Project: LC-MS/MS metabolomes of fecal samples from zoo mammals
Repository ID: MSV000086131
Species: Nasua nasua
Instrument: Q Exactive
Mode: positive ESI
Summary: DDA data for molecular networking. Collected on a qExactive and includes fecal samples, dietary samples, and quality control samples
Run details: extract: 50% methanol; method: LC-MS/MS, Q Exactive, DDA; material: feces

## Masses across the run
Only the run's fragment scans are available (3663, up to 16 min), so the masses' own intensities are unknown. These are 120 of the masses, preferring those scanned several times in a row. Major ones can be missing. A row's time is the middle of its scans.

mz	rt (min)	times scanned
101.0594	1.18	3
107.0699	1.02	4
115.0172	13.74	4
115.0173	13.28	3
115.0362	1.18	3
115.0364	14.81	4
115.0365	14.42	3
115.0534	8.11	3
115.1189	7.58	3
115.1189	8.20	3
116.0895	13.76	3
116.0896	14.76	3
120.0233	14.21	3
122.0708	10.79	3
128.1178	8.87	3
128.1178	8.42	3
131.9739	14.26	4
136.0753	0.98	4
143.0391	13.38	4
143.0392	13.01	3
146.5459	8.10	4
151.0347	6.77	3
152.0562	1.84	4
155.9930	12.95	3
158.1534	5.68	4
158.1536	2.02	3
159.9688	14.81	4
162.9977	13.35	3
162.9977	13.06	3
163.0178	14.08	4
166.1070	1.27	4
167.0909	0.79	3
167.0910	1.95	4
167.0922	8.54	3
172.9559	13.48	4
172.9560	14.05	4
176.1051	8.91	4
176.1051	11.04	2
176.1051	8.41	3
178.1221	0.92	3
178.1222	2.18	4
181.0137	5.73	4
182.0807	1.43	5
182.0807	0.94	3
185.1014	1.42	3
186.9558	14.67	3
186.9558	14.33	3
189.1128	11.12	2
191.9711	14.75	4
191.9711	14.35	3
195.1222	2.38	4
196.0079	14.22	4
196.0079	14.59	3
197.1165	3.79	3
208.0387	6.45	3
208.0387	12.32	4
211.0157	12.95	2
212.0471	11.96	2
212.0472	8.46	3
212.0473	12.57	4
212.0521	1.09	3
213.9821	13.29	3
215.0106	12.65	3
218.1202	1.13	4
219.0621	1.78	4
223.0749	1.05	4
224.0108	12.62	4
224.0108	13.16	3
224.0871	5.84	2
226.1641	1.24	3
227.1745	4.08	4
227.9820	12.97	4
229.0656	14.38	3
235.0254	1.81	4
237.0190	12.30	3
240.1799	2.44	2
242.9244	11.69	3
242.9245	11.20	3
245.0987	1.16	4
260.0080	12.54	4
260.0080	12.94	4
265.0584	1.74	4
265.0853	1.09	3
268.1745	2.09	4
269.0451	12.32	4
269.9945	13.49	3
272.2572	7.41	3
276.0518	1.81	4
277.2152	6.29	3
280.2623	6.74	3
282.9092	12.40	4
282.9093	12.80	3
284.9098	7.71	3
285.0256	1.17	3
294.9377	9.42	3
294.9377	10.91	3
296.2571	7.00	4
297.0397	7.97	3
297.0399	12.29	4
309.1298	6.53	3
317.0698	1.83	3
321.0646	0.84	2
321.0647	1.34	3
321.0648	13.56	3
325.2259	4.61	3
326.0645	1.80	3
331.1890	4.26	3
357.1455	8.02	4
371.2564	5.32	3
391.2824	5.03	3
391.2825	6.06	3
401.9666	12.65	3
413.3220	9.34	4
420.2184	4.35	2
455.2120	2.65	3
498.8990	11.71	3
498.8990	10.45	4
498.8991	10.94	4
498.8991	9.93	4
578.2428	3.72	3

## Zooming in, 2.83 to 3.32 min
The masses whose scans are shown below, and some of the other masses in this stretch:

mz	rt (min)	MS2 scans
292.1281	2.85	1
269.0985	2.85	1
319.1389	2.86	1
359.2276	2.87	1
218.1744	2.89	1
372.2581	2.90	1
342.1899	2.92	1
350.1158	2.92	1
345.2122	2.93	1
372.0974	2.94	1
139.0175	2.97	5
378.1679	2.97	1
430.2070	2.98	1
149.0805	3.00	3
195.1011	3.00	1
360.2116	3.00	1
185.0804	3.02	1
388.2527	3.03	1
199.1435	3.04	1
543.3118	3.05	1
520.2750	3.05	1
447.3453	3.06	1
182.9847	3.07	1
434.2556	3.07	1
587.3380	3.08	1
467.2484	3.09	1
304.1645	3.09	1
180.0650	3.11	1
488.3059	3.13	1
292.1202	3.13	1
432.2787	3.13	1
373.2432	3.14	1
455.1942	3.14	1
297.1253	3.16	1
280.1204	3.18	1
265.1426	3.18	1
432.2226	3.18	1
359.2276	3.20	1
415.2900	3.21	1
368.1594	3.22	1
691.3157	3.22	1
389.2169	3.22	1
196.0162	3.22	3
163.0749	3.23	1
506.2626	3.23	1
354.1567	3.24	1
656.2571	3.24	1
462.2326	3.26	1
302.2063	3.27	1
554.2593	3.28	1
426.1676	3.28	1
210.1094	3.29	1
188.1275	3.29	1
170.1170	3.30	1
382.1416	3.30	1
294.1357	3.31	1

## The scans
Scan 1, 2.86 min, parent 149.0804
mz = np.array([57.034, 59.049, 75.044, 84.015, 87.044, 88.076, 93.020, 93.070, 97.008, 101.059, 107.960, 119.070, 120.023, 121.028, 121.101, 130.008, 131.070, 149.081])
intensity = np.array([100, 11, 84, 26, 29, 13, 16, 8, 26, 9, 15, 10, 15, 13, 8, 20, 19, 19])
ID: Composition C6H13O4+; not identified further.
Fragment ions:
149.081 C6H13O4+ precursor
131.070 C6H11O3+ (loss of H2O)
119.070 C5H11O3+ (loss of CH2O)
101.059 C5H9O2+ (loss of CH4O2)
87.044 C4H7O2+ (loss of C2H6O2)
75.044 C3H7O2+ (loss of C3H6O2)
59.049 C3H7O+ (loss of C3H6O3)
57.034 C3H5O+ (loss of C3H8O3)

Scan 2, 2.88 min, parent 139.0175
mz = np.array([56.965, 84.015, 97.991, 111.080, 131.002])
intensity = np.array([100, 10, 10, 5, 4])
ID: Reads as calcium adduct ion (CaC4H7N2O+).

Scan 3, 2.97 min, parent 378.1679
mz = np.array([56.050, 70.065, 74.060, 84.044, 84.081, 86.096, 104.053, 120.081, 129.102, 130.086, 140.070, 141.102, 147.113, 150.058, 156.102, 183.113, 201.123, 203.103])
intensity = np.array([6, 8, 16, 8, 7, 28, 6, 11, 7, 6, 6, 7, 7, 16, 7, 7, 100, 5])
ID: Tentatively Asp-Leu-Met, CSCCC(NC(=O)C(CC(C)C)NC(=O)C(N)CC(=O)O)C(=O)O or a related isomer (C15H27N3O6S, [M+H]+). Class: Polypeptides.
Fragment ions:
203.103 C8H15N2O4+
201.123 C9H17N2O3+
183.113 C9H15N2O2+
156.102 C8H14NO2+
150.058 C5H12NO2S+
147.113 C6H15N2O2+
141.102 C7H13N2O+
140.070 C7H10NO2+
130.086 C6H12NO2+
129.102 C6H13N2O+
120.081 C8H10N+
104.053 C4H10NS+
86.096 C5H12N+
84.081 C5H10N+
84.044 C4H6NO+
74.060 C3H8NO+
70.065 C4H8N+
56.050 C3H6N+
Chance of each structure for C15H27N3O6S [M+H]+:
Asp-Leu-Met, CSCCC(NC(=O)C(CC(C)C)NC(=O)C(N)CC(=O)O)C(=O)O, p=18%
Asp-Ile-Met, CCC(C)C(NC(=O)C(N)CC(=O)O)C(=O)NC(CCSC)C(=O)O, p=5%
not listed, p=77%

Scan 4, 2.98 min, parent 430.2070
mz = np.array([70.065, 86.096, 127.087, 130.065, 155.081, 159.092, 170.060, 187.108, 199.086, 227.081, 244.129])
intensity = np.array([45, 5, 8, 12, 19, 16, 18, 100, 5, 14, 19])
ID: Ion C21H28N5O5+, likely [M+H]+ of C21H27N5O5; structure open. Class: Polypeptides.
Fragment ions:
244.129 C10H18N3O4+
227.081 C13H11N2O2+
199.086 C12H11N2O+
187.108 C8H15N2O3+
170.060 C11H8NO+
159.092 C10H11N2+
155.081 C7H11N2O2+
130.065 C9H8N+
127.087 C6H11N2O+
86.096 C5H12N+
70.065 C4H8N+
Chance of each structure for C21H27N5O5 [M+H]+:
CC(NC(=O)C1CCCN1C(=O)CNC(=O)C(N)Cc1c[nH]c2ccccc12)C(=O)O (in silico), p=24%
not listed, p=76%

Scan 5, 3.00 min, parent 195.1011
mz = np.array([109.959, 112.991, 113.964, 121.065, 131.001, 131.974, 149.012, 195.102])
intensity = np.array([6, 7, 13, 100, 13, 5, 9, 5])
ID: Ion formula probably C11H15O3+. This ion alone may not settle the call.
Fragment ions:
195.102 C11H15O3+ precursor
121.065 C8H9O+ (loss of C3H6O2)

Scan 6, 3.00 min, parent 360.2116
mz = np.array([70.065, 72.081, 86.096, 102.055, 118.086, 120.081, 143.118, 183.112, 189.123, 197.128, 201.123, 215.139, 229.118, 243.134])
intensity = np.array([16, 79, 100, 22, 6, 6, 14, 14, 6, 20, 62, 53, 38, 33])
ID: Ion C16H30N3O6+, likely [M+H]+ of C16H29N3O6; structure open.
Fragment ions:
243.134 C11H19N2O4+
229.118 C10H17N2O4+
215.139 C10H19N2O3+
201.123 C9H17N2O3+
197.128 C10H17N2O2+
189.123 C8H17N2O3+
183.112 C9H15N2O2+
143.118 C7H15N2O+
120.081 C8H10N+
118.086 C5H12NO2+
102.055 C4H8NO2+
86.096 C5H12N+
72.081 C4H10N+
70.065 C4H8N+
Chance of each structure for C16H29N3O6 [M+H]+:
Val-Glu-Ile, CCC(C)C(NC(=O)C(CCC(=O)O)NC(=O)C(N)C(C)C)C(=O)O, p=7%
Glu-Val-Ile, CCC(C)C(NC(=O)C(NC(=O)C(N)CCC(=O)O)C(C)C)C(=O)O, p=3%
not listed, p=90%

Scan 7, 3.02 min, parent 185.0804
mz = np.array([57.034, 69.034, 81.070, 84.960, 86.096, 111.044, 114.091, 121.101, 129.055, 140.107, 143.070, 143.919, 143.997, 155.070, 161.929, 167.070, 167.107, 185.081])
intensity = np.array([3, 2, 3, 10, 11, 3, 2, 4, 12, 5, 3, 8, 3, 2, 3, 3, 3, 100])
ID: Neutral losses: H2O to 167.070, CH2O to 155.070, C2H2O to 143.070. Small ions: 167.070 C9H11O3+, 155.070 C8H11O3+, 143.070 C7H11O3+, 129.055 C6H9O3+, 111.044 C6H7O2+, 81.070 C6H9+, 69.034 C4H5O+, 57.034 C3H5O+.

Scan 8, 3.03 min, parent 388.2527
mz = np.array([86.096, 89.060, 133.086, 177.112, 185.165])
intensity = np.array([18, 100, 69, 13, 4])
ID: [M+NH4]+ of C16H34O9, probably Octaethylene glycol, OCCOCCOCCOCCOCCOCCOCCOCCO. Class: Organooxygen compounds.
Fragment ions:
177.112 C8H17O4+ (*CCOCCOCCOCCO)
133.086 C6H13O3+ (*CCOCCOCCO)
89.060 C4H9O2+ (*CCOCCO)
Chance of each structure for C16H34O9 [M+NH4]+:
Octaethylene glycol, OCCOCCOCCOCCOCCOCCOCCOCCO, p=89%
not listed, p=11%

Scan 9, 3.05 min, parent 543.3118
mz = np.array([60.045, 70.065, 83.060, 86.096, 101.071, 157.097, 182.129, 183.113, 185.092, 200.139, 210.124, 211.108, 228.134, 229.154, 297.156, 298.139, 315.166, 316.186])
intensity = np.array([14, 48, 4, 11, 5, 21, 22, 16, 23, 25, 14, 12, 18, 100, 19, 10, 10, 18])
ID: Ion C24H43N6O8+, likely [M+H]+ of C24H42N6O8; structure open. Class: Carboxylic acids and derivatives.
Fragment ions:
316.186 C14H26N3O5+
315.166 C13H23N4O5+
298.139 C13H20N3O5+
297.156 C13H21N4O4+
229.154 C11H21N2O3+
228.134 C10H18N3O3+
211.108 C10H15N2O3+
210.124 C10H16N3O2+
200.139 C9H18N3O2+
185.092 C8H13N2O3+
183.113 C9H15N2O2+
182.129 C9H16N3O+
157.097 C7H13N2O2+
101.071 C4H9N2O+
86.096 C5H12N+
83.060 C4H7N2+
70.065 C4H8N+
60.045 C2H6NO+

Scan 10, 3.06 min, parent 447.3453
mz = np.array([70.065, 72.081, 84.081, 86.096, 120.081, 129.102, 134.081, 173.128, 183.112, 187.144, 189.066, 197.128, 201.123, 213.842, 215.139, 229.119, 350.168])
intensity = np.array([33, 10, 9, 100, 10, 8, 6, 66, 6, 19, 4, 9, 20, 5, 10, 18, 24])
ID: Small ions: 173.128 C8H17N2O2+, 134.081 C5H12NO3+, 129.102 C6H13N2O+, 120.081 C8H10N+, 86.096 C5H12N+, 84.081 C5H10N+, 72.081 C4H10N+, 70.065 C4H8N+.

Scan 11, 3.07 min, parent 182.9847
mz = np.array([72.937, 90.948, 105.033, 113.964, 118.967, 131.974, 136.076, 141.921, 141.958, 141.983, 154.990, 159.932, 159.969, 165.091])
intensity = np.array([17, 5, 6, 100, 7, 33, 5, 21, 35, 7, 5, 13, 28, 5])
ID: Reads as inorganic or metal-containing ion.

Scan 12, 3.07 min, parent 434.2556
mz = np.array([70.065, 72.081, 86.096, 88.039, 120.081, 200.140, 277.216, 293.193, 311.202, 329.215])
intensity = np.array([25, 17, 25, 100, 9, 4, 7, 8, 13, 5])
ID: Small ions: 120.081 C8H10N+, 88.039 C3H6NO2+, 86.096 C5H12N+, 72.081 C4H10N+, 70.065 C4H8N+.

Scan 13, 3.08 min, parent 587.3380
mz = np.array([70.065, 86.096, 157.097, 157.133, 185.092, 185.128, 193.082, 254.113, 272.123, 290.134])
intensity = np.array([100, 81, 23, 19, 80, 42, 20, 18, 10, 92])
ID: Ion formula probably C26H47N6O9+.
Fragment ions:
290.134 C11H20N3O6+
272.123 C11H18N3O5+
254.113 C11H16N3O4+
193.082 C6H13N2O5+
185.128 C9H17N2O2+
185.092 C8H13N2O3+
157.133 C8H17N2O+
157.097 C7H13N2O2+
86.096 C5H12N+
70.065 C4H8N+

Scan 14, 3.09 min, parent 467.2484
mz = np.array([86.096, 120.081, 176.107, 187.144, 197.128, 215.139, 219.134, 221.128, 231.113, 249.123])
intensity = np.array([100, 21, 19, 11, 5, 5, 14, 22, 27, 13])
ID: Composition C22H35N4O7+; not identified further.
Fragment ions:
249.123 C13H17N2O3+
231.113 C13H15N2O2+
221.128 C12H17N2O2+
219.134 C9H19N2O4+
215.139 C10H19N2O3+
197.128 C10H17N2O2+
187.144 C9H19N2O2+
176.107 C11H14NO+
120.081 C8H10N+
86.096 C5H12N+

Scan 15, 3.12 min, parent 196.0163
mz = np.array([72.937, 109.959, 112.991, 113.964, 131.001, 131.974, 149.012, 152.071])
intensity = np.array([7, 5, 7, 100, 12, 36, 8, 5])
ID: Reads as iron adduct ion (FeC6H10N3O+).

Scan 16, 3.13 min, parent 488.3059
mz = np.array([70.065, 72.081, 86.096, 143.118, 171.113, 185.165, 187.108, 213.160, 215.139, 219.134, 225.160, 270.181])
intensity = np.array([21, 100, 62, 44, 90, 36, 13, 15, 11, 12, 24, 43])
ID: Ion C22H42N5O7+, likely [M+H]+ of C22H41N5O7; structure open.
Fragment ions:
270.181 C13H24N3O3+
225.160 C12H21N2O2+
219.134 C9H19N2O4+
215.139 C10H19N2O3+
213.160 C11H21N2O2+
187.108 C8H15N2O3+
185.165 C10H21N2O+
171.113 C8H15N2O2+
143.118 C7H15N2O+
86.096 C5H12N+
72.081 C4H10N+
70.065 C4H8N+

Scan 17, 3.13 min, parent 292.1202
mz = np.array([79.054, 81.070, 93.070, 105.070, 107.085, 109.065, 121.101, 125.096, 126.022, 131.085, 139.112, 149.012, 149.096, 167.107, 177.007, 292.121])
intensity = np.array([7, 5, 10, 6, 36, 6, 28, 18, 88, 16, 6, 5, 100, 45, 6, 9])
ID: Tentatively the lipid FA 10:2;O amide of taurine (C12H21NO5S, [M+H]+).
Fragment ions:
292.121 C12H22NO5S+ precursor
167.107 C10H15O2+
149.096 C10H13O+
139.112 C9H15O+
131.085 C10H11+
126.022 C2H8NO3S+
125.096 C8H13O+
121.101 C9H13+
109.065 C7H9O+
107.085 C8H11+
105.070 C8H9+
93.070 C7H9+
81.070 C6H9+
79.054 C6H7+

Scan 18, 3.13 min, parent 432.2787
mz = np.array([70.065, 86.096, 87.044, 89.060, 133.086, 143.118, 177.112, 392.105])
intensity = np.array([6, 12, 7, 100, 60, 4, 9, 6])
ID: [M+NH4]+ of C18H38O10, probably Nonaethylene glycol, OCCOCCOCCOCCOCCOCCOCCOCCOCCO.
Fragment ions:
177.112 C8H17O4+ (*CCOCCOCCOCCO)
133.086 C6H13O3+ (*CCOCCOCCO)
89.060 C4H9O2+ (*CCOCCO)
87.044 C4H7O2+
Chance of each structure for C18H38O10 [M+NH4]+:
Nonaethylene glycol, OCCOCCOCCOCCOCCOCCOCCOCCOCCO, p=85%
not listed, p=15%

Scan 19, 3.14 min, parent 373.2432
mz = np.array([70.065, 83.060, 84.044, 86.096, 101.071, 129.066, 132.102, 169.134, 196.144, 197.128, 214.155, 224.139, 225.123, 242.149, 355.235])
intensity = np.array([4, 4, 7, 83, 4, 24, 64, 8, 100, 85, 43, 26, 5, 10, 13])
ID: Ion C17H33N4O5+, likely [M+H]+ of C17H32N4O5; structure open. Class: Carboxylic acids and derivatives.
Fragment ions:
355.235 C17H31N4O4+ (loss of H2O)
242.149 C11H20N3O3+
225.123 C11H17N2O3+
224.139 C11H18N3O2+
214.155 C10H20N3O2+
197.128 C10H17N2O2+
196.144 C10H18N3O+
169.134 C9H17N2O+
132.102 C6H14NO2+
129.066 C5H9N2O2+
101.071 C4H9N2O+
86.096 C5H12N+
84.044 C4H6NO+
83.060 C4H7N2+
70.065 C4H8N+
Chance of each structure for C17H32N4O5 [M+H]+:
Gln-Ile-Leu, CCC(C)C(NC(=O)C(N)CCC(N)=O)C(=O)NC(CC(C)C)C(=O)O, p=13%
Gln-Leu-Leu, CC(C)CC(NC(=O)C(CC(C)C)NC(=O)C(N)CCC(N)=O)C(=O)O, p=12%
Gln-Leu-Ile, CCC(C)C(NC(=O)C(CC(C)C)NC(=O)C(N)CCC(N)=O)C(=O)O, p=8%
Gln-Ile-Ile, CCC(C)C(NC(=O)C(NC(=O)C(N)CCC(N)=O)C(C)CC)C(=O)O, p=6%
not listed, p=61%

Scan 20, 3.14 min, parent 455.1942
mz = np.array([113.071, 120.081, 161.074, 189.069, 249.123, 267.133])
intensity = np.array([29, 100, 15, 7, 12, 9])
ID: Ion formula probably C20H31N4O6S+.
Fragment ions:
267.133 C13H19N2O4+
249.123 C13H17N2O3+
161.074 C6H13N2OS+
120.081 C8H10N+
113.071 C5H9N2O+
Chance of each structure for C20H30N4O6S [M+H]+:
CSCCC(NC(=O)CN)C(=O)NC(Cc1ccccc1)C(=O)NC(C(=O)O)C(C)O (in silico), p=11%
not listed, p=89%

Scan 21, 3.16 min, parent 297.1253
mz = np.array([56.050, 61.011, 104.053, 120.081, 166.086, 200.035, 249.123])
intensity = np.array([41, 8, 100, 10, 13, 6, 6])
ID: C14H20N2O3S, seen as [M+H]+. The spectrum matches H-Met-Phe-OH, CSCCC(N)C(=O)NC(Cc1ccccc1)C(=O)O (MSI level 2). (Organic acids and derivatives / Carboxylic acids and derivatives).
Fragment ions:
249.123 C13H17N2O3+ (loss of CH4S)
166.086 C9H12NO2+ (*NC(Cc1ccccc1)C(=O)O)
120.081 C8H10N+ phenylalanine immonium
104.053 C4H10NS+ (*C(N)CCSC)
61.011 C2H5S+
56.050 C3H6N+

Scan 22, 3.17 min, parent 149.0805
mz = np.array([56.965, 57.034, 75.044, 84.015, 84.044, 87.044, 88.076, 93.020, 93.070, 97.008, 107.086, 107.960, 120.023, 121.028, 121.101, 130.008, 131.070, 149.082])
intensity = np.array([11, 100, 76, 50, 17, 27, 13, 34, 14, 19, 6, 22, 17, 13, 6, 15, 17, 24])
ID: Composition C6H13O4+; not identified further.

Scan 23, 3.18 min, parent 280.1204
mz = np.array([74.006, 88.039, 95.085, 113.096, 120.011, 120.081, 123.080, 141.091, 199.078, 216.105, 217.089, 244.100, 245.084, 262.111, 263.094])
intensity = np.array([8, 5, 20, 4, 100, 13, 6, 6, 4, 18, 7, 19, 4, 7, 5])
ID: Ion C11H22NO5S+, likely [M+H]+ of C11H21NO5S; structure open. Class: Carboxylic acids and derivatives.
Fragment ions:
263.094 C11H19O5S+ (loss of NH3)
262.111 C11H20NO4S+ (loss of H2O)
245.084 C11H17O4S+ (loss of H2O + NH3)
244.100 C11H18NO3S+ (loss of 2 H2O)
217.089 C10H17O3S+ (loss of CH5NO2)
216.105 C10H18NO2S+ (loss of CH2O2 + H2O)
199.078 C10H15O2S+
141.091 C8H13O2+
123.080 C8H11O+
120.081 C8H10N+
120.011 C3H6NO2S+
113.096 C7H13O+
95.085 C7H11+
88.039 C3H6NO2+
74.006 C2H4NS+
Chance of each structure for C11H21NO5S [M+H]+:
CCCCCC(O)C(SCC(N)C(=O)O)C(=O)O (in silico), p=15%
not listed, p=85%

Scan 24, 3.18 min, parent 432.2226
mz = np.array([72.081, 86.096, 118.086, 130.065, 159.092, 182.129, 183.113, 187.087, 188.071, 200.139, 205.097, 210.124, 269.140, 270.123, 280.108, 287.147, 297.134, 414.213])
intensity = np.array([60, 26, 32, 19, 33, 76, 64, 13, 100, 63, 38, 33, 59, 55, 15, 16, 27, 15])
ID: Ion formula probably C21H30N5O5+.
Fragment ions:
414.213 C21H28N5O4+ (loss of H2O)
297.134 C16H17N4O2+
287.147 C12H21N3O5+•
270.123 C15H16N3O2+
269.140 C15H17N4O+
210.124 C10H16N3O2+
205.097 C11H13N2O2+
200.139 C9H18N3O2+
188.071 C11H10NO2+
187.087 C11H11N2O+
183.113 C9H15N2O2+
182.129 C9H16N3O+
159.092 C10H11N2+
130.065 C9H8N+
118.086 C5H12NO2+
86.096 C5H12N+
72.081 C4H10N+

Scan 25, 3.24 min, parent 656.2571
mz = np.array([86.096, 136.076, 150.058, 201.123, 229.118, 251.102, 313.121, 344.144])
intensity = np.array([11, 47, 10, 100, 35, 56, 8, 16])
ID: Ion formula probably C28H42N5O11S+.
Fragment ions:
251.102 C12H15N2O4+
229.118 C10H17N2O4+
201.123 C9H17N2O3+
150.058 C5H12NO2S+
136.076 C8H10NO+
86.096 C5H12N+

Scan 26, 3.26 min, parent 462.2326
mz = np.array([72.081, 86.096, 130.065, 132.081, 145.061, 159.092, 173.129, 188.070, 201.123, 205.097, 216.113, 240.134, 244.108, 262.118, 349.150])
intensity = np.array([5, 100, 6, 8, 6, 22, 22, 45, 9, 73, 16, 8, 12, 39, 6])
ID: Ion C22H32N5O6+, likely [M+H]+ of C22H31N5O6; structure open. Class: Polypeptides.
Fragment ions:
349.150 C16H21N4O5+
262.118 C13H16N3O3+
244.108 C13H14N3O2+
240.134 C11H18N3O3+
216.113 C12H14N3O+
205.097 C11H13N2O2+
201.123 C9H17N2O3+
188.070 C11H10NO2+
173.129 C8H17N2O2+
159.092 C10H11N2+
145.061 C5H9N2O3+
132.081 C9H10N+
130.065 C9H8N+
86.096 C5H12N+
72.081 C4H10N+
Chance of each structure for C22H31N5O6 [M+H]+:
CCC(C)C(N)C(=O)NC(CO)C(=O)NCC(=O)NC(Cc1c[nH]c2ccccc12)C(=O)O (in silico), p=21%
not listed, p=79%

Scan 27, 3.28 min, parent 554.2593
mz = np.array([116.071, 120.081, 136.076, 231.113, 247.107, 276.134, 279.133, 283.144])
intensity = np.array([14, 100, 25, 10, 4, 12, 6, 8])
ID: Composition C28H36N5O7+; not identified further. Class: Carboxylic acids and derivatives.
Fragment ions:
283.144 C17H19N2O2+
279.133 C14H19N2O4+
276.134 C14H18N3O3+
247.107 C13H15N2O3+
231.113 C13H15N2O2+
136.076 C8H10NO+
120.081 C8H10N+
116.071 C5H10NO2+

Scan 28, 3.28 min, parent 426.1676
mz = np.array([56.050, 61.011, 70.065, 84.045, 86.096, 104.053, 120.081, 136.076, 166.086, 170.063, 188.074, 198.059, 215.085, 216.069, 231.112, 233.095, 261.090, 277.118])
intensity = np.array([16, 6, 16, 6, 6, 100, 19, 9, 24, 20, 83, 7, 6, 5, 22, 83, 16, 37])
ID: Tentatively Met-Glu-Phe, CSCCC(N)C(=O)NC(CCC(=O)O)C(=O)NC(Cc1ccccc1)C(=O)O or a related isomer (C19H27N3O6S, [M+H]+).
Fragment ions:
277.118 C14H17N2O4+
231.112 C13H15N2O2+
216.069 C9H14NO3S+
198.059 C9H12NO2S+
188.074 C8H14NO2S+
170.063 C8H12NOS+
166.086 C9H12NO2+
136.076 C8H10NO+
120.081 C8H10N+
104.053 C4H10NS+
86.096 C5H12N+
84.045 C4H6NO+
70.065 C4H8N+
61.011 C2H5S+
56.050 C3H6N+

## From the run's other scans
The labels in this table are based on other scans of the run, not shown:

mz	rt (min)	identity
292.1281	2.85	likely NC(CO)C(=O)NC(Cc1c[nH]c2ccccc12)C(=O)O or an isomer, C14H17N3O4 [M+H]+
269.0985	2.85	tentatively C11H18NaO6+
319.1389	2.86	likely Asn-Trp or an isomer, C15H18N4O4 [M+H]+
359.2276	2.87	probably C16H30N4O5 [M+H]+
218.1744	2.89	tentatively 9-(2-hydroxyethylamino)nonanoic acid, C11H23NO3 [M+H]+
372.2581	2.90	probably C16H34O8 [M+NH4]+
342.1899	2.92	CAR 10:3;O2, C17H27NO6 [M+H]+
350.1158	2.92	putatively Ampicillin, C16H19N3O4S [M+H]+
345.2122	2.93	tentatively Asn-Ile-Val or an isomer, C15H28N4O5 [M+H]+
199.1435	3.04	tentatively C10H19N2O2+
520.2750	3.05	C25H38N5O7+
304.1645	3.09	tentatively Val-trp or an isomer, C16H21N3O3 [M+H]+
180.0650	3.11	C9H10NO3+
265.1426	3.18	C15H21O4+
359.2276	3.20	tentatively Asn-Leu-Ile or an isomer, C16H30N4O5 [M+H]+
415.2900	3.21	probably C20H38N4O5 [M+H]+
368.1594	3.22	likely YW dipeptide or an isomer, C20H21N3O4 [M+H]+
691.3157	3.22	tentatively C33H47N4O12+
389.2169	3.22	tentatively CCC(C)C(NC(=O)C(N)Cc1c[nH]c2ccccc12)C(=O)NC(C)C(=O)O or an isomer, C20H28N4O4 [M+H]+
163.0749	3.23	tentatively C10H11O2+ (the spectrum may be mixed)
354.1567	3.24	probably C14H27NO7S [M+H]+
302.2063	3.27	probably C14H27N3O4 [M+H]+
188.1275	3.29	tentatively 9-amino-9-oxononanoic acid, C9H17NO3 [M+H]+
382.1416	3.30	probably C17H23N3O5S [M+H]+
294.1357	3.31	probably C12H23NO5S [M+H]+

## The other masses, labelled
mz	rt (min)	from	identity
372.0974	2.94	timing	probably [M+Na]+ of the molecule that gives 350.1158 (putatively Ampicillin)
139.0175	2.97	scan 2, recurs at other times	probably a calcium adduct ion (perhaps background, or a peak's tail)
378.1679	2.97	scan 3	tentatively Asp-Leu-Met or an isomer, C15H27N3O6S [M+H]+
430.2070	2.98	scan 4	probably C21H27N5O5 [M+H]+
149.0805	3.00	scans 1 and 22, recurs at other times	C6H13O4+ (perhaps background, or a peak's tail)
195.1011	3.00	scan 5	tentatively C11H15O3+
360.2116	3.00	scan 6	probably C16H29N3O6 [M+H]+
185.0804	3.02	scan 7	unlabelled
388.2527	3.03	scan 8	likely Octaethylene glycol, C16H34O9 [M+NH4]+, usually a lab contaminant
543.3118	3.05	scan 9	probably C24H42N6O8 [M+H]+
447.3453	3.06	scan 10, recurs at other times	unlabelled (perhaps background, or a peak's tail)
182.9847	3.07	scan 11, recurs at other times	probably an inorganic or metal-containing ion (perhaps background, or a peak's tail)
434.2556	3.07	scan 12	unlabelled
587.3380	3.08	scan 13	tentatively C26H47N6O9+
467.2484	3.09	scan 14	C22H35N4O7+
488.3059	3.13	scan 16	probably C22H41N5O7 [M+H]+
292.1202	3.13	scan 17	tentatively FA 10:2;O amide of taurine, C12H21NO5S [M+H]+
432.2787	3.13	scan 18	likely Nonaethylene glycol, C18H38O10 [M+NH4]+, usually a lab contaminant
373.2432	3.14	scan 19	probably C17H32N4O5 [M+H]+
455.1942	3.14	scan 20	tentatively C20H31N4O6S+
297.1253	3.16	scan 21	putatively H-Met-Phe-OH, C14H20N2O3S [M+H]+
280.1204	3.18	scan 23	probably C11H21NO5S [M+H]+
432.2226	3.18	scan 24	tentatively C21H30N5O5+
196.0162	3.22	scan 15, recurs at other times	probably an iron adduct ion (perhaps background, or a peak's tail)
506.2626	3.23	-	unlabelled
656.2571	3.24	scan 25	tentatively C28H42N5O11S+
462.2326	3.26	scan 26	probably C22H31N5O6 [M+H]+
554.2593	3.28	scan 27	C28H36N5O7+
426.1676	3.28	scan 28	tentatively Met-Glu-Phe or an isomer, C19H27N3O6S [M+H]+
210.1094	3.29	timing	probably [M+Na]+ of the molecule that gives 188.1275 (tentatively 9-amino-9-oxononanoic acid)
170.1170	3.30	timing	probably [M+H-H2O]+ of the molecule that gives 188.1275 (tentatively 9-amino-9-oxononanoic acid)

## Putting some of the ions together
- At 2.92 min, 2 masses probably come from one molecule, putatively Ampicillin (C16H19N3O4S): 350.1158 [M+H]+ and 372.0974 [M+Na]+.
- At 3.29 min, 3 masses probably come from one molecule, tentatively 9-amino-9-oxononanoic acid (C9H17NO3): 188.1275 [M+H]+, 210.1094 [M+Na]+ and 170.1170 [M+H-H2O]+.